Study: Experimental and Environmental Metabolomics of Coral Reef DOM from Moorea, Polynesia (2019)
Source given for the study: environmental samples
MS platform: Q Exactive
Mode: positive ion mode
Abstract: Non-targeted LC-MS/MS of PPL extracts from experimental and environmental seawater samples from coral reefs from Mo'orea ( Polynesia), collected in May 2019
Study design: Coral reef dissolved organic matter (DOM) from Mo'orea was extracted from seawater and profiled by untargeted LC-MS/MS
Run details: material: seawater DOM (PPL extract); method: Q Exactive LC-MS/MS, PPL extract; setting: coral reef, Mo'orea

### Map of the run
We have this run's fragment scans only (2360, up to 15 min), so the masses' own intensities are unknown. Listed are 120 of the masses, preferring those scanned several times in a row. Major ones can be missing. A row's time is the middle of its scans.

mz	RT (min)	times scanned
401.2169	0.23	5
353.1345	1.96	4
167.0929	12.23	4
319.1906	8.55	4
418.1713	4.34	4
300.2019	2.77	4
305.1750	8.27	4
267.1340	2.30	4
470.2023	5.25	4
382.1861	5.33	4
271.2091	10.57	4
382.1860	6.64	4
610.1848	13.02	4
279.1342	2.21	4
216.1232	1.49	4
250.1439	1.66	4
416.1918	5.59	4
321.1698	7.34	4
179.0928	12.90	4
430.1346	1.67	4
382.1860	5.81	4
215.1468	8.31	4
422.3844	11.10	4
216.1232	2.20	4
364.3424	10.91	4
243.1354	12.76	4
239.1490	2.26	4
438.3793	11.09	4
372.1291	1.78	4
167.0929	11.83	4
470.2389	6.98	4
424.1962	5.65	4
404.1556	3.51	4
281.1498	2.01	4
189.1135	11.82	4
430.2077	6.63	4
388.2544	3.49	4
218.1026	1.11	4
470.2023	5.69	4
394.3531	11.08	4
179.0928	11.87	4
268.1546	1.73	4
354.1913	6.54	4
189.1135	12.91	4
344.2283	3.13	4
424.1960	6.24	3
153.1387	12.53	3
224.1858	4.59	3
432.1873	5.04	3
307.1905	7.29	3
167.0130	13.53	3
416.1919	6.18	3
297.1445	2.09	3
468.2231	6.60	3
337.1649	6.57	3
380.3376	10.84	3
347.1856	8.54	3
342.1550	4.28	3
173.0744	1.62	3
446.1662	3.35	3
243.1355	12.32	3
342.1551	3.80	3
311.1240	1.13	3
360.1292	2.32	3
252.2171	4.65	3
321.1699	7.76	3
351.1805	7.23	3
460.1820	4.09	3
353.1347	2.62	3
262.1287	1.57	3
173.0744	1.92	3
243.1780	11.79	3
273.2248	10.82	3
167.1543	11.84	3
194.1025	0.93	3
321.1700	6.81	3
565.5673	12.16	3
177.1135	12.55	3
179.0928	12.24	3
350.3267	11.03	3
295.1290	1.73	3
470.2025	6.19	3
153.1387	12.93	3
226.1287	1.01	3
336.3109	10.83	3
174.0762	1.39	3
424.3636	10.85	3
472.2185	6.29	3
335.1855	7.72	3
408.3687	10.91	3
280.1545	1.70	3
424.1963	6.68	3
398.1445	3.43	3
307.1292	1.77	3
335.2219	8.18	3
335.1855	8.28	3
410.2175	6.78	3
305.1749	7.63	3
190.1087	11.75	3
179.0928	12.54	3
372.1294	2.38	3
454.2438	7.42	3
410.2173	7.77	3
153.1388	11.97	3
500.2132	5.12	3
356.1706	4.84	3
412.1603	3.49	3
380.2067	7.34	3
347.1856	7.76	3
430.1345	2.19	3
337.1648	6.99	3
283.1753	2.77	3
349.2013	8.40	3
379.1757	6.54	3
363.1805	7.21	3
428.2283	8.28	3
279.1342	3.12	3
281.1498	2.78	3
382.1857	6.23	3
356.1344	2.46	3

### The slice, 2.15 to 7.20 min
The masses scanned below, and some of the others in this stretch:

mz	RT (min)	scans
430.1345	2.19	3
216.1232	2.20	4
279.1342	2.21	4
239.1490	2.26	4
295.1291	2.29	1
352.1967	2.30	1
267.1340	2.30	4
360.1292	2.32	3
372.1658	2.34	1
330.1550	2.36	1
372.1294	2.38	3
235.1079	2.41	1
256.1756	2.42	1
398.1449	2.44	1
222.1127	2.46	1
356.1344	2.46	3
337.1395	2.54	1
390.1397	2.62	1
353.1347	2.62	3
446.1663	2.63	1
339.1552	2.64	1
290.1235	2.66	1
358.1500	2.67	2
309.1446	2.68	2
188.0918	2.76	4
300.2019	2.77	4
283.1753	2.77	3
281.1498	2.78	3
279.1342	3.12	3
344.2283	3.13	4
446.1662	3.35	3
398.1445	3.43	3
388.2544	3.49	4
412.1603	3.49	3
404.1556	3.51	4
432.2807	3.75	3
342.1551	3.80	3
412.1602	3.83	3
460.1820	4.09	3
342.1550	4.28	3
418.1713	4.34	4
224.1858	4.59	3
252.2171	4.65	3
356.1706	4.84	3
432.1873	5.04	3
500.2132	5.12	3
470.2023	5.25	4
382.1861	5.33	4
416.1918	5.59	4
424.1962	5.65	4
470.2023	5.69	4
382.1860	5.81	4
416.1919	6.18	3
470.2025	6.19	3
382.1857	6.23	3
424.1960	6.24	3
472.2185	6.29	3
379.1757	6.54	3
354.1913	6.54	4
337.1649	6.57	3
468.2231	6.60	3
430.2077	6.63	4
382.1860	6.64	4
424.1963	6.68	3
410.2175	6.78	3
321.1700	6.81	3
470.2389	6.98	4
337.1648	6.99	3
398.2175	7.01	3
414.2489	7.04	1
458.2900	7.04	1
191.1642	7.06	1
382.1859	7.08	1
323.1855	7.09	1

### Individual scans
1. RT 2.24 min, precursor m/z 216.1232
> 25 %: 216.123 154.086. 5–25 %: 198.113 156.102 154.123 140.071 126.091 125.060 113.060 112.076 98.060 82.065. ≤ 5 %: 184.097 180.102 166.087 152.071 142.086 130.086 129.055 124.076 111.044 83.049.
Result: Ion C10H18NO4+, likely [M+H]+ of C10H17NO4; structure open.
Peak assignments: 82.065 C5H8N+; 83.049 C5H7O+; 98.060 C5H8NO+; 111.044 C6H7O2+; 112.076 C6H10NO+; 113.060 C6H9O2+; 124.076 C7H10NO+ (loss of C3H8O3); 125.060 C7H9O2+ (loss of C3H9NO2); 126.091 C7H12NO+ (loss of C3H6O3); 129.055 C6H9O3+ (loss of C4H9NO); 130.086 C6H12NO2+ (loss of C4H6O2); 140.071 C7H10NO2+ (loss of C3H8O2); 142.086 C7H12NO2+ (loss of C3H6O2); 152.071 C8H10NO2+; 154.086 C8H12NO2+ (loss of C2H6O2); 154.123 C9H16NO+ (loss of CH2O3); 156.102 C8H14NO2+ (loss of C2H4O2); 166.087 C9H12NO2+; 180.102 C10H14NO2+ (loss of 2 H2O); 184.097 C9H14NO3+ (loss of CH4O); 198.113 C10H16NO3+ (loss of H2O); 216.123 C10H18NO4+ (precursor)

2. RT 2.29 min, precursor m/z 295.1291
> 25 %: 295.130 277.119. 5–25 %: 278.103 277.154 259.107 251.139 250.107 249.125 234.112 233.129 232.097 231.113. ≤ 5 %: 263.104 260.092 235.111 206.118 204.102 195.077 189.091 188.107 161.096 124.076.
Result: Ion formula C14H19N2O5+; adduct and structure open.
Peak assignments: 124.076 C7H10NO+; 161.096 C11H13O+; 188.107 C12H14NO+; 189.091 C12H13O2+; 195.077 C9H11N2O3+; 204.102 C12H14NO2+ (loss of C2H5NO3); 206.118 C12H16NO2+ (loss of C2H3NO3); 231.113 C13H15N2O2+ (loss of CH2O2 + H2O); 232.097 C13H14NO3+ (loss of CH5NO2); 233.129 C13H17N2O2+ (loss of CH2O3); 234.112 C13H16NO3+ (loss of CH3NO2); 250.107 C13H16NO4+ (loss of CH3NO); 251.139 C13H19N2O3+ (loss of CO2); 259.107 C14H15N2O3+ (loss of 2 H2O); 260.092 C14H14NO4+ (loss of H2O + NH3); 263.104 C13H15N2O4+ (loss of CH4O); 277.119 C14H17N2O4+ (loss of H2O); 278.103 C14H16NO5+ (loss of NH3); 295.130 C14H19N2O5+ (precursor)

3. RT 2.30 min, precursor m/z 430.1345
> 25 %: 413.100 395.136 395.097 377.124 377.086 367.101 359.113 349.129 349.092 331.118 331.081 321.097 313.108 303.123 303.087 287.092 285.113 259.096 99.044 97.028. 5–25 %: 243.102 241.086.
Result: Ion C18H24NO11+, likely [M+NH4]+ of C18H20O11; structure open.
Peak assignments: 97.028 C5H5O2+; 99.044 C5H7O2+; 241.086 C15H13O3+; 243.102 C15H15O3+; 259.096 C15H15O4+; 285.113 C17H17O4+; 287.092 C16H15O5+; 303.087 C16H15O6+; 303.123 C17H19O5+; 321.097 C16H17O7+; 331.081 C17H15O7+; 349.092 C17H17O8+; 377.086 C18H17O9+ (loss of 2 H2O + NH3); 395.097 C18H19O10+ (loss of H2O + NH3)

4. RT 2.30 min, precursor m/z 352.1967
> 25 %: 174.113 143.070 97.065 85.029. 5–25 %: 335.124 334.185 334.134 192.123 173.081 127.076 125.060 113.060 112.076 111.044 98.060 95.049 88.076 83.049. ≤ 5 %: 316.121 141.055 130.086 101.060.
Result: Ion formula probably C15H30NO8+.
Peak assignments: 83.049 C5H7O+; 85.029 C4H5O2+; 88.076 C4H10NO+; 95.049 C6H7O+; 97.065 C6H9O+; 98.060 C5H8NO+; 111.044 C6H7O2+; 112.076 C6H10NO+; 113.060 C6H9O2+; 125.060 C7H9O2+; 127.076 C7H11O2+; 130.086 C6H12NO2+; 143.070 C7H11O3+; 173.081 C8H13O4+; 174.113 C8H16NO3+; 192.123 C8H18NO4+; 334.185 C15H28NO7+ (loss of H2O)

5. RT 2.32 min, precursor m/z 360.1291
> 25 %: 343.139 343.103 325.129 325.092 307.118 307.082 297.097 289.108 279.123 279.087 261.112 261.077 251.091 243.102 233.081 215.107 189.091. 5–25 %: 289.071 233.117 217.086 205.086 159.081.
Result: Ion C15H22NO9+, likely [M+NH4]+ of C15H18O9; structure open.
Peak assignments: 159.081 C11H11O+; 189.091 C12H13O2+; 205.086 C12H13O3+; 215.107 C14H15O2+; 217.086 C13H13O3+; 233.081 C13H13O4+; 233.117 C14H17O3+; 251.091 C13H15O5+; 261.077 C14H13O5+; 279.087 C14H15O6+; 289.071 C15H13O6+; 297.097 C14H17O7+ (loss of CH5NO2); 307.082 C15H15O7+ (loss of 2 H2O + NH3); 325.092 C15H17O8+ (loss of H2O + NH3); 343.103 C15H19O9+ (loss of NH3)

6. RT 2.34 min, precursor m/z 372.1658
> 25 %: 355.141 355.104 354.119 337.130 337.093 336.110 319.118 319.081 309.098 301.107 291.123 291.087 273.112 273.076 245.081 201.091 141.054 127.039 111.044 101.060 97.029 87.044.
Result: Ion C17H26NO8+, likely [M+NH4]+ of C17H22O8; structure open.
Peak assignments: 87.044 C4H7O2+; 97.029 C5H5O2+; 101.060 C5H9O2+; 111.044 C6H7O2+; 127.039 C6H7O3+; 141.054 C7H9O3+; 201.091 C13H13O2+; 245.081 C14H13O4+; 273.076 C15H13O5+; 273.112 C16H17O4+; 291.087 C15H15O6+; 291.123 C16H19O5+; 301.107 C17H17O5+; 319.118 C17H19O6+ (loss of 2 H2O + NH3)

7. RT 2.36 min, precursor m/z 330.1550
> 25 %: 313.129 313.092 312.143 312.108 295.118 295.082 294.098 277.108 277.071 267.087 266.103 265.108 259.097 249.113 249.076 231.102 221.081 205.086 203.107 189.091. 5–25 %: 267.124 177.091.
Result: Ion formula C15H24NO7+; adduct and structure open.
Peak assignments: 177.091 C11H13O2+; 189.091 C12H13O2+; 203.107 C13H15O2+; 205.086 C12H13O3+; 221.081 C12H13O4+; 231.102 C14H15O3+; 249.076 C13H13O5+; 249.113 C14H17O4+; 259.097 C15H15O4+; 265.108 C14H17O5+; 266.103 C13H16NO5+; 267.087 C13H15O6+; 267.124 C14H19O5+ (loss of CH5NO2); 277.108 C15H17O5+ (loss of 2 H2O + NH3); 295.118 C15H19O6+ (loss of H2O + NH3); 313.129 C15H21O7+ (loss of NH3)

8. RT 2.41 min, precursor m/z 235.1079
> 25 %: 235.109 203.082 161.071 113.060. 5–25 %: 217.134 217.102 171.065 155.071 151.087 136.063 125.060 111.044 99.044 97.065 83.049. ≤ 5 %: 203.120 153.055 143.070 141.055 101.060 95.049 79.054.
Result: Ion formula C12H15N2O3+; adduct and structure open.
Peak assignments: 79.054 C6H7+; 83.049 C5H7O+; 95.049 C6H7O+; 97.065 C6H9O+; 99.044 C5H7O2+; 101.060 C5H9O2+; 111.044 C6H7O2+; 113.060 C6H9O2+; 125.060 C7H9O2+; 141.055 C7H9O3+ (loss of C5H6N2); 143.070 C7H11O3+ (loss of C5H4N2); 151.087 C8H11N2O+ (loss of C4H4O2); 153.055 C8H9O3+ (loss of C4H6N2); 155.071 C8H11O3+ (loss of C4H4N2); 161.071 C9H9N2O+ (loss of C3H6O2); 203.082 C11H11N2O2+ (loss of CH4O); 235.109 C12H15N2O3+ (precursor)

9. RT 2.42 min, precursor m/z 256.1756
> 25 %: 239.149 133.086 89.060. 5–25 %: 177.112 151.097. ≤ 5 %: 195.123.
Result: C10H22O6, seen as [M+NH4]+; assigned to pentaethylene glycol, OCCOCCOCCOCCOCCO. Class: Organooxygen compounds.
Possible structures for C10H22O6 [M+NH4]+ (probability): pentaethylene glycol, OCCOCCOCCOCCOCCO: 91%; something else: 9%
Peak assignments: 89.060 C4H9O2+; 133.086 C6H13O3+; 151.097 C6H15O4+; 177.112 C8H17O4+; 195.123 C8H19O5+ (loss of C2H7NO); 239.149 C10H23O6+ (loss of NH3)

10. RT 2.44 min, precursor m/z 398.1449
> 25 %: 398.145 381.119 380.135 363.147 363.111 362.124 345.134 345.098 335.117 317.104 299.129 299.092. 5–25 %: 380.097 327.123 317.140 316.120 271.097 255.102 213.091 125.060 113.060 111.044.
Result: Ion formula C18H24NO9+; adduct and structure open.
Peak assignments: 111.044 C6H7O2+; 113.060 C6H9O2+; 125.060 C7H9O2+; 213.091 C14H13O2+; 255.102 C16H15O3+; 271.097 C16H15O4+; 299.092 C17H15O5+; 345.098 C18H17O7+ (loss of 2 H2O + NH3); 362.124 C18H20NO7+ (loss of 2 H2O); 380.135 C18H22NO8+ (loss of H2O); 381.119 C18H21O9+ (loss of NH3); 398.145 C18H24NO9+ (precursor)

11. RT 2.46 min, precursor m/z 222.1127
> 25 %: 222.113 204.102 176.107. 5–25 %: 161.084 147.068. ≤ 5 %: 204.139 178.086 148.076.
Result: Ion formula C12H16NO3+; adduct and structure open.
Peak assignments: 147.068 C9H9NO+•; 148.076 C9H10NO+ (loss of C3H6O2); 176.107 C11H14NO+ (loss of CH2O2); 204.102 C12H14NO2+ (loss of H2O); 222.113 C12H16NO3+ (precursor)

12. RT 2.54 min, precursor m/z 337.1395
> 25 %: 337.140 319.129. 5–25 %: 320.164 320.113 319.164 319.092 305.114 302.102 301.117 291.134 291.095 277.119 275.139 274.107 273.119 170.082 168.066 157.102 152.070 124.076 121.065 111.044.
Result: Ion C16H21N2O6+, likely [M+H]+ of C16H20N2O6; structure open.
Peak assignments: 111.044 C6H7O2+; 121.065 C8H9O+; 124.076 C7H10NO+; 152.070 C8H10NO2+; 157.102 C12H13+; 168.066 C8H10NO3+; 170.082 C8H12NO3+; 274.107 C15H16NO4+ (loss of CH5NO2); 275.139 C15H19N2O3+ (loss of CH2O3); 277.119 C14H17N2O4+ (loss of C2H4O2); 291.134 C15H19N2O4+ (loss of CH2O2); 302.102 C16H16NO5+ (loss of H2O + NH3); 305.114 C15H17N2O5+ (loss of CH4O); 319.129 C16H19N2O5+ (loss of H2O); 320.113 C16H18NO6+ (loss of NH3); 337.140 C16H21N2O6+ (precursor)

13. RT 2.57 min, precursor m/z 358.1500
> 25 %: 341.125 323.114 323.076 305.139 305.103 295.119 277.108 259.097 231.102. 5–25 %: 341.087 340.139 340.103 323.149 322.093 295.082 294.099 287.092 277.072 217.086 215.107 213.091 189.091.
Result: Ion C16H24NO8+, likely [M+NH4]+ of C16H20O8; structure open.
Peak assignments: 189.091 C12H13O2+; 213.091 C14H13O2+; 215.107 C14H15O2+; 217.086 C13H13O3+; 231.102 C14H15O3+; 259.097 C15H15O4+; 277.072 C14H13O6+; 277.108 C15H17O5+; 287.092 C16H15O5+; 295.082 C14H15O7+; 305.103 C16H17O6+ (loss of 2 H2O + NH3); 323.114 C16H19O7+ (loss of H2O + NH3); 340.139 C16H22NO7+ (loss of H2O)

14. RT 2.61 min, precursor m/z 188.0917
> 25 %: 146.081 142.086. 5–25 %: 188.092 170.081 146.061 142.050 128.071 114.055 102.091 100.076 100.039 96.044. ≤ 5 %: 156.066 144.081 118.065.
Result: Ion formula C8H14NO4+; adduct and structure open.
Peak assignments: 96.044 C5H6NO+ (loss of C3H8O3); 100.039 C4H6NO2+ (loss of C4H8O2); 100.076 C5H10NO+ (loss of C3H4O3); 102.091 C5H12NO+ (loss of C3H2O3); 114.055 C5H8NO2+ (loss of C3H6O2); 128.071 C6H10NO2+ (loss of C2H4O2); 142.050 C6H8NO3+ (loss of C2H6O); 142.086 C7H12NO2+ (loss of CH2O2); 146.081 C6H12NO3+ (loss of C2H2O); 156.066 C7H10NO3+ (loss of CH4O); 170.081 C8H12NO3+ (loss of H2O); 188.092 C8H14NO4+ (precursor)

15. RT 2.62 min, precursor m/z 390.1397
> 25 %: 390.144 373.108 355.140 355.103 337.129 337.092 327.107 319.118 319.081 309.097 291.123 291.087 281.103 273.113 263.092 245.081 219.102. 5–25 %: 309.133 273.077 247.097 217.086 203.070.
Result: Ion C16H24NO10+, likely [M+NH4]+ of C16H20O10; structure open.
Peak assignments: 203.070 C12H11O3+; 217.086 C13H13O3+; 219.102 C13H15O3+; 245.081 C14H13O4+; 247.097 C14H15O4+; 263.092 C14H15O5+; 273.077 C15H13O5+; 281.103 C14H17O6+; 291.087 C15H15O6+; 309.097 C15H17O7+; 319.081 C16H15O7+; 327.107 C15H19O8+ (loss of CH5NO2); 337.092 C16H17O8+ (loss of 2 H2O + NH3); 355.103 C16H19O9+ (loss of H2O + NH3); 390.144 C16H24NO10+ (precursor)

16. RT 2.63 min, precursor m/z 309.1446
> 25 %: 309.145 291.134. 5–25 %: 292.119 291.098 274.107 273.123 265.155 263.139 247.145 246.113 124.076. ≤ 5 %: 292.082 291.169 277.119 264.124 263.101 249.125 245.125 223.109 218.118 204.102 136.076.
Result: Ion formula C15H21N2O5+; adduct and structure open.
Peak assignments: 124.076 C7H10NO+; 136.076 C8H10NO+; 204.102 C12H14NO2+; 218.118 C13H16NO2+ (loss of C2H5NO3); 223.109 C11H15N2O3+ (loss of C4H6O2); 246.113 C14H16NO3+ (loss of CH5NO2); 247.145 C14H19N2O2+ (loss of CH2O3); 263.139 C14H19N2O3+ (loss of CH2O2); 264.124 C14H18NO4+ (loss of CH3NO); 265.155 C14H21N2O3+ (loss of CO2); 273.123 C15H17N2O3+ (loss of 2 H2O); 274.107 C15H16NO4+ (loss of H2O + NH3); 277.119 C14H17N2O4+ (loss of CH4O); 291.134 C15H19N2O4+ (loss of H2O); 309.145 C15H21N2O5+ (precursor)

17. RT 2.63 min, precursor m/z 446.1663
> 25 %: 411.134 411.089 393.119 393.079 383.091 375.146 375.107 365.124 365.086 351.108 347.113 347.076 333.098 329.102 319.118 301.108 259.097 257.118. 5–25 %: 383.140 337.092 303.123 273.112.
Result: Ion C19H28NO11+, likely [M+NH4]+ of C19H24O11; structure open.
Peak assignments: 257.118 C16H17O3+; 273.112 C16H17O4+; 301.108 C17H17O5+; 303.123 C17H19O5+; 319.118 C17H19O6+; 329.102 C18H17O6+; 333.098 C17H17O7+; 337.092 C16H17O8+; 347.076 C17H15O8+; 347.113 C18H19O7+; 351.108 C17H19O8+; 365.086 C17H17O9+; 365.124 C18H21O8+; 375.107 C19H19O8+; 393.119 C19H21O9+ (loss of 2 H2O + NH3)

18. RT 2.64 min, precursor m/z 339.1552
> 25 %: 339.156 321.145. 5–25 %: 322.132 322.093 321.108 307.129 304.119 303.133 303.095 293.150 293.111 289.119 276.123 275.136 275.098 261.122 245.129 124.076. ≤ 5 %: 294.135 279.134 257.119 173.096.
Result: Ion formula C16H23N2O6+; adduct and structure open.
Possible structures for C16H22N2O6 [M+H]+ (probability): Pyriferine b, C=C1CCC(OC)C(=O)C1=C(O)C1(C)NC(=O)CCC(N)C(=O)O1: 14%; something else: 86%
Peak assignments: 124.076 C7H10NO+; 173.096 C12H13O+; 245.129 C14H17N2O2+ (loss of C2H6O4); 276.123 C15H18NO4+ (loss of CH5NO2); 279.134 C14H19N2O4+ (loss of C2H4O2); 289.119 C15H17N2O4+; 293.150 C15H21N2O4+ (loss of CH2O2); 294.135 C15H20NO5+ (loss of CH3NO); 304.119 C16H18NO5+ (loss of H2O + NH3); 307.129 C15H19N2O5+ (loss of CH4O); 321.145 C16H21N2O5+ (loss of H2O); 339.156 C16H23N2O6+ (precursor)

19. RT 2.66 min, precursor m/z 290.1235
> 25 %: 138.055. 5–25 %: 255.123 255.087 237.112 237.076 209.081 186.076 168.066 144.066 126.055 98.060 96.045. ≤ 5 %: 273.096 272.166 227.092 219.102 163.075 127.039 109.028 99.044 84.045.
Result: Ion formula C12H20NO7+; adduct and structure open. Class: Organooxygen compounds.
Peak assignments: 96.045 C5H6NO+; 98.060 C5H8NO+; 109.028 C6H5O2+; 126.055 C6H8NO2+; 127.039 C6H7O3+; 138.055 C7H8NO2+; 144.066 C6H10NO3+; 168.066 C8H10NO3+; 186.076 C8H12NO4+; 209.081 C11H13O4+; 227.092 C11H15O5+ (loss of CH5NO2); 237.076 C12H13O5+ (loss of 2 H2O + NH3); 255.087 C12H15O6+ (loss of H2O + NH3); 273.096 C12H17O7+ (loss of NH3)

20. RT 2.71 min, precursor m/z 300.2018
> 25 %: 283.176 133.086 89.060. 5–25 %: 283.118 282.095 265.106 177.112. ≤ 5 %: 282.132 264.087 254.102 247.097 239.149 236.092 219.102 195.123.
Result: C12H26O7, seen as [M+NH4]+; assigned to Hexaethylene glycol, OCCOCCOCCOCCOCCOCCO. Class: Organooxygen compounds.
Possible structures for C12H26O7 [M+NH4]+ (probability): Hexaethylene glycol, OCCOCCOCCOCCOCCOCCO: 94%; something else: 6%
Peak assignments: 89.060 C4H9O2+; 133.086 C6H13O3+; 195.123 C8H19O5+; 283.176 C12H27O7+ (loss of NH3)

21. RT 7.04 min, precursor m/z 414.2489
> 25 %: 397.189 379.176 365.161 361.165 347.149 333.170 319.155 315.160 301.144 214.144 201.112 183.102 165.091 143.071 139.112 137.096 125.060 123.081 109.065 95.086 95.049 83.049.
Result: Ion C21H36NO7+, likely [M+H]+ of C21H35NO7; structure open.
Peak assignments: 83.049 C5H7O+; 95.049 C6H7O+; 95.086 C7H11+; 109.065 C7H9O+; 123.081 C8H11O+; 125.060 C7H9O2+; 137.096 C9H13O+; 139.112 C9H15O+; 143.071 C7H11O3+; 165.091 C10H13O2+; 183.102 C10H15O3+; 201.112 C10H17O4+; 214.144 C11H20NO3+; 301.144 C18H21O4+; 315.160 C19H23O4+; 319.155 C18H23O5+; 333.170 C19H25O5+

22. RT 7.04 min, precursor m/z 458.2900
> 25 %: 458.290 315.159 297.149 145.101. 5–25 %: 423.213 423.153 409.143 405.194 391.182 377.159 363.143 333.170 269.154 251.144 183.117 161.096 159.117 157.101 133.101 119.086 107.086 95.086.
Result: Ion formula C27H40NO5+; adduct and structure open. This scan alone may not settle the call.
Peak assignments: 95.086 C7H11+; 107.086 C8H11+; 119.086 C9H11+; 133.101 C10H13+; 145.101 C11H13+; 157.101 C12H13+; 159.117 C12H15+; 161.096 C11H13O+; 183.117 C14H15+; 269.154 C18H21O2+; 297.149 C19H21O3+; 315.159 C19H23O4+; 333.170 C19H25O5+; 458.290 C27H40NO5+ (precursor)

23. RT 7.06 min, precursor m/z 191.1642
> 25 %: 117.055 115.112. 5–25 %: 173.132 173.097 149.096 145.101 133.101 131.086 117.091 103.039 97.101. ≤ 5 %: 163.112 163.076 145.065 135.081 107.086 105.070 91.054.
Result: Ion formula probably C10H23O3+. Some main peaks are unassigned, so the spectrum may be mixed.

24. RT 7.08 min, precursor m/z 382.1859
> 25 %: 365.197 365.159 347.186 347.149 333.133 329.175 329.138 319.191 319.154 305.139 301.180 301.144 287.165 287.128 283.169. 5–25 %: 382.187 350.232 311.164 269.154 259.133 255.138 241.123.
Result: Ion C19H28NO7+, likely [M+NH4]+ of C19H24O7; structure open.
Peak assignments: 241.123 C16H17O2+; 255.138 C17H19O2+; 259.133 C16H19O3+; 269.154 C18H21O2+; 287.128 C17H19O4+; 287.165 C18H23O3+ (loss of CH5NO4); 301.144 C18H21O4+; 305.139 C17H21O5+ (loss of C2H7NO2); 319.154 C18H23O5+ (loss of CH5NO2); 329.138 C19H21O5+ (loss of 2 H2O + NH3); 333.133 C18H21O6+; 347.149 C19H23O6+ (loss of H2O + NH3); 365.159 C19H25O7+ (loss of NH3); 382.187 C19H28NO7+ (precursor)

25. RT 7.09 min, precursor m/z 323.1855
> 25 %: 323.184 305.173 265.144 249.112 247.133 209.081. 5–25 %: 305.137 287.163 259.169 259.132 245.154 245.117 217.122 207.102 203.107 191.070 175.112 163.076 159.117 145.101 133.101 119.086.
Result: Mass differences fit CH2O2 + H2O to 259.169. By mass alone: 159.117 C12H15+, 145.101 C11H13+, 133.101 C10H13+, 119.086 C9H11+.

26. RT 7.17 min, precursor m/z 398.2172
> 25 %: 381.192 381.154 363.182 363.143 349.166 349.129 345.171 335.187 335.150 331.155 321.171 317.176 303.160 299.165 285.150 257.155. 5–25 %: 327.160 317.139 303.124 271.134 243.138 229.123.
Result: Ion C20H32NO7+, likely [M+NH4]+ of C20H28O7; structure open.
Peak assignments: 257.155 C17H21O2+; 271.134 C17H19O3+; 285.150 C18H21O3+; 299.165 C19H23O3+; 303.124 C17H19O5+; 303.160 C18H23O4+; 317.139 C18H21O5+; 317.176 C19H25O4+; 321.171 C18H25O5+ (loss of C2H7NO2); 327.160 C20H23O4+; 335.150 C18H23O6+; 345.171 C20H25O5+ (loss of 2 H2O + NH3)

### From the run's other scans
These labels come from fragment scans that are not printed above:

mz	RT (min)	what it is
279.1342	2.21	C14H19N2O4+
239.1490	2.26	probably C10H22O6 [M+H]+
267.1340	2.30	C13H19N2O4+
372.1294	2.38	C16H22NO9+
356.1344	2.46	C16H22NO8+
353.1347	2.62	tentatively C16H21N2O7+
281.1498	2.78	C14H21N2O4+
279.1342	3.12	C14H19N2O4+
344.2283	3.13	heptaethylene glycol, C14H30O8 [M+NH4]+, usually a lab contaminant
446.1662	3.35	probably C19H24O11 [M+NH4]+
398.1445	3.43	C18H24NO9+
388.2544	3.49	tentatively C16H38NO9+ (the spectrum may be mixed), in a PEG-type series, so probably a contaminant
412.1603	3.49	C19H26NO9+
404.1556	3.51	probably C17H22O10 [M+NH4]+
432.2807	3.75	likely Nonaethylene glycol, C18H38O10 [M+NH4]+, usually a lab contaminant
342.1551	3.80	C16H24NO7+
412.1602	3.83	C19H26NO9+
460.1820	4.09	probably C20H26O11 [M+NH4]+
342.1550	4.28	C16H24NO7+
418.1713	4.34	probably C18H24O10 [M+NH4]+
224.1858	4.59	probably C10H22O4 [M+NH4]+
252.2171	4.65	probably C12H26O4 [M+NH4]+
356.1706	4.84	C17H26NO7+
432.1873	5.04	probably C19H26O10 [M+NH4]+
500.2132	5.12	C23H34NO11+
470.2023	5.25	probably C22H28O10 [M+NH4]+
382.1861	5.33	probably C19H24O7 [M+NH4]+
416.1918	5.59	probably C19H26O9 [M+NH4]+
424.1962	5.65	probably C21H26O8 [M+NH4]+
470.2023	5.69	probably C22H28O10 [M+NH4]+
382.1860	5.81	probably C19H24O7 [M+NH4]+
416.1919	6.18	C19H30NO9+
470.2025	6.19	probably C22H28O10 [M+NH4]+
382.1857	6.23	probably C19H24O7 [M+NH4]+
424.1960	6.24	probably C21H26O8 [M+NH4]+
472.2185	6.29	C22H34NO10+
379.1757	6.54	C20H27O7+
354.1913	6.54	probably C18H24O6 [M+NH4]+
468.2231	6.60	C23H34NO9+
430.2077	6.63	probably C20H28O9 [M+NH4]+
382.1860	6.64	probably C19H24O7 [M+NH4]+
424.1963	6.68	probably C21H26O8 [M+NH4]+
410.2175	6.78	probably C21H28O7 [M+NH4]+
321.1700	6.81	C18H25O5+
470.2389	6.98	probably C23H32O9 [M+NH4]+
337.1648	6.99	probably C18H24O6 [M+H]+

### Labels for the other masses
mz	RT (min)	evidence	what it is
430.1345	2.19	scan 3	probably C18H20O11 [M+NH4]+
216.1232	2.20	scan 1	probably C10H17NO4 [M+H]+
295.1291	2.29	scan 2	C14H19N2O5+
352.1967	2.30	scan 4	tentatively C15H30NO8+
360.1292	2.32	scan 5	probably C15H18O9 [M+NH4]+
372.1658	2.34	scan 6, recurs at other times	probably C17H22O8 [M+NH4]+ (perhaps background, or a peak's tail)
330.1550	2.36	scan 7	C15H24NO7+
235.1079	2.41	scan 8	C12H15N2O3+
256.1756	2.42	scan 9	pentaethylene glycol, C10H22O6 [M+NH4]+, usually a lab contaminant
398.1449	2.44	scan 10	C18H24NO9+
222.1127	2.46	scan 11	C12H16NO3+
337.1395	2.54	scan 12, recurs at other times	probably C16H20N2O6 [M+H]+ (perhaps background, or a peak's tail)
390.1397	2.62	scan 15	probably C16H20O10 [M+NH4]+
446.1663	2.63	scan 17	probably C19H24O11 [M+NH4]+
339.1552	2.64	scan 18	C16H23N2O6+
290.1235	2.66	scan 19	C12H20NO7+
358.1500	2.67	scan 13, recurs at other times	probably C16H20O8 [M+NH4]+ (perhaps background, or a peak's tail)
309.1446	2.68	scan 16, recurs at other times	C15H21N2O5+ (perhaps background, or a peak's tail)
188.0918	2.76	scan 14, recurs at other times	C8H14NO4+ (perhaps background, or a peak's tail)
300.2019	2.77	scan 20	Hexaethylene glycol, C12H26O7 [M+NH4]+, usually a lab contaminant
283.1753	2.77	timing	probably [M+H]+ of the molecule that gives 300.2019 (Hexaethylene glycol), usually a lab contaminant
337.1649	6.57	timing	probably [M+H]+ of the molecule that gives 354.1913 (C18H24O6)
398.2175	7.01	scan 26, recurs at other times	probably C20H28O7 [M+NH4]+ (perhaps background, or a peak's tail)
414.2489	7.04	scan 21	probably C21H35NO7 [M+H]+
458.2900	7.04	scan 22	probably C27H40NO5+
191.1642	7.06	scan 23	tentatively C10H23O3+ (the spectrum may be mixed)
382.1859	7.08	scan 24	probably C19H24O7 [M+NH4]+
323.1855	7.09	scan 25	unassigned

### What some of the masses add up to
- At 2.77 min, 2 masses probably come from one molecule, Hexaethylene glycol (C12H26O7), usually a lab contaminant: 300.2019 [M+NH4]+ and 283.1753 [M+H]+.
- At 6.54 min, 2 masses probably come from one molecule, C18H24O6: 354.1913 [M+NH4]+ and 337.1649 [M+H]+.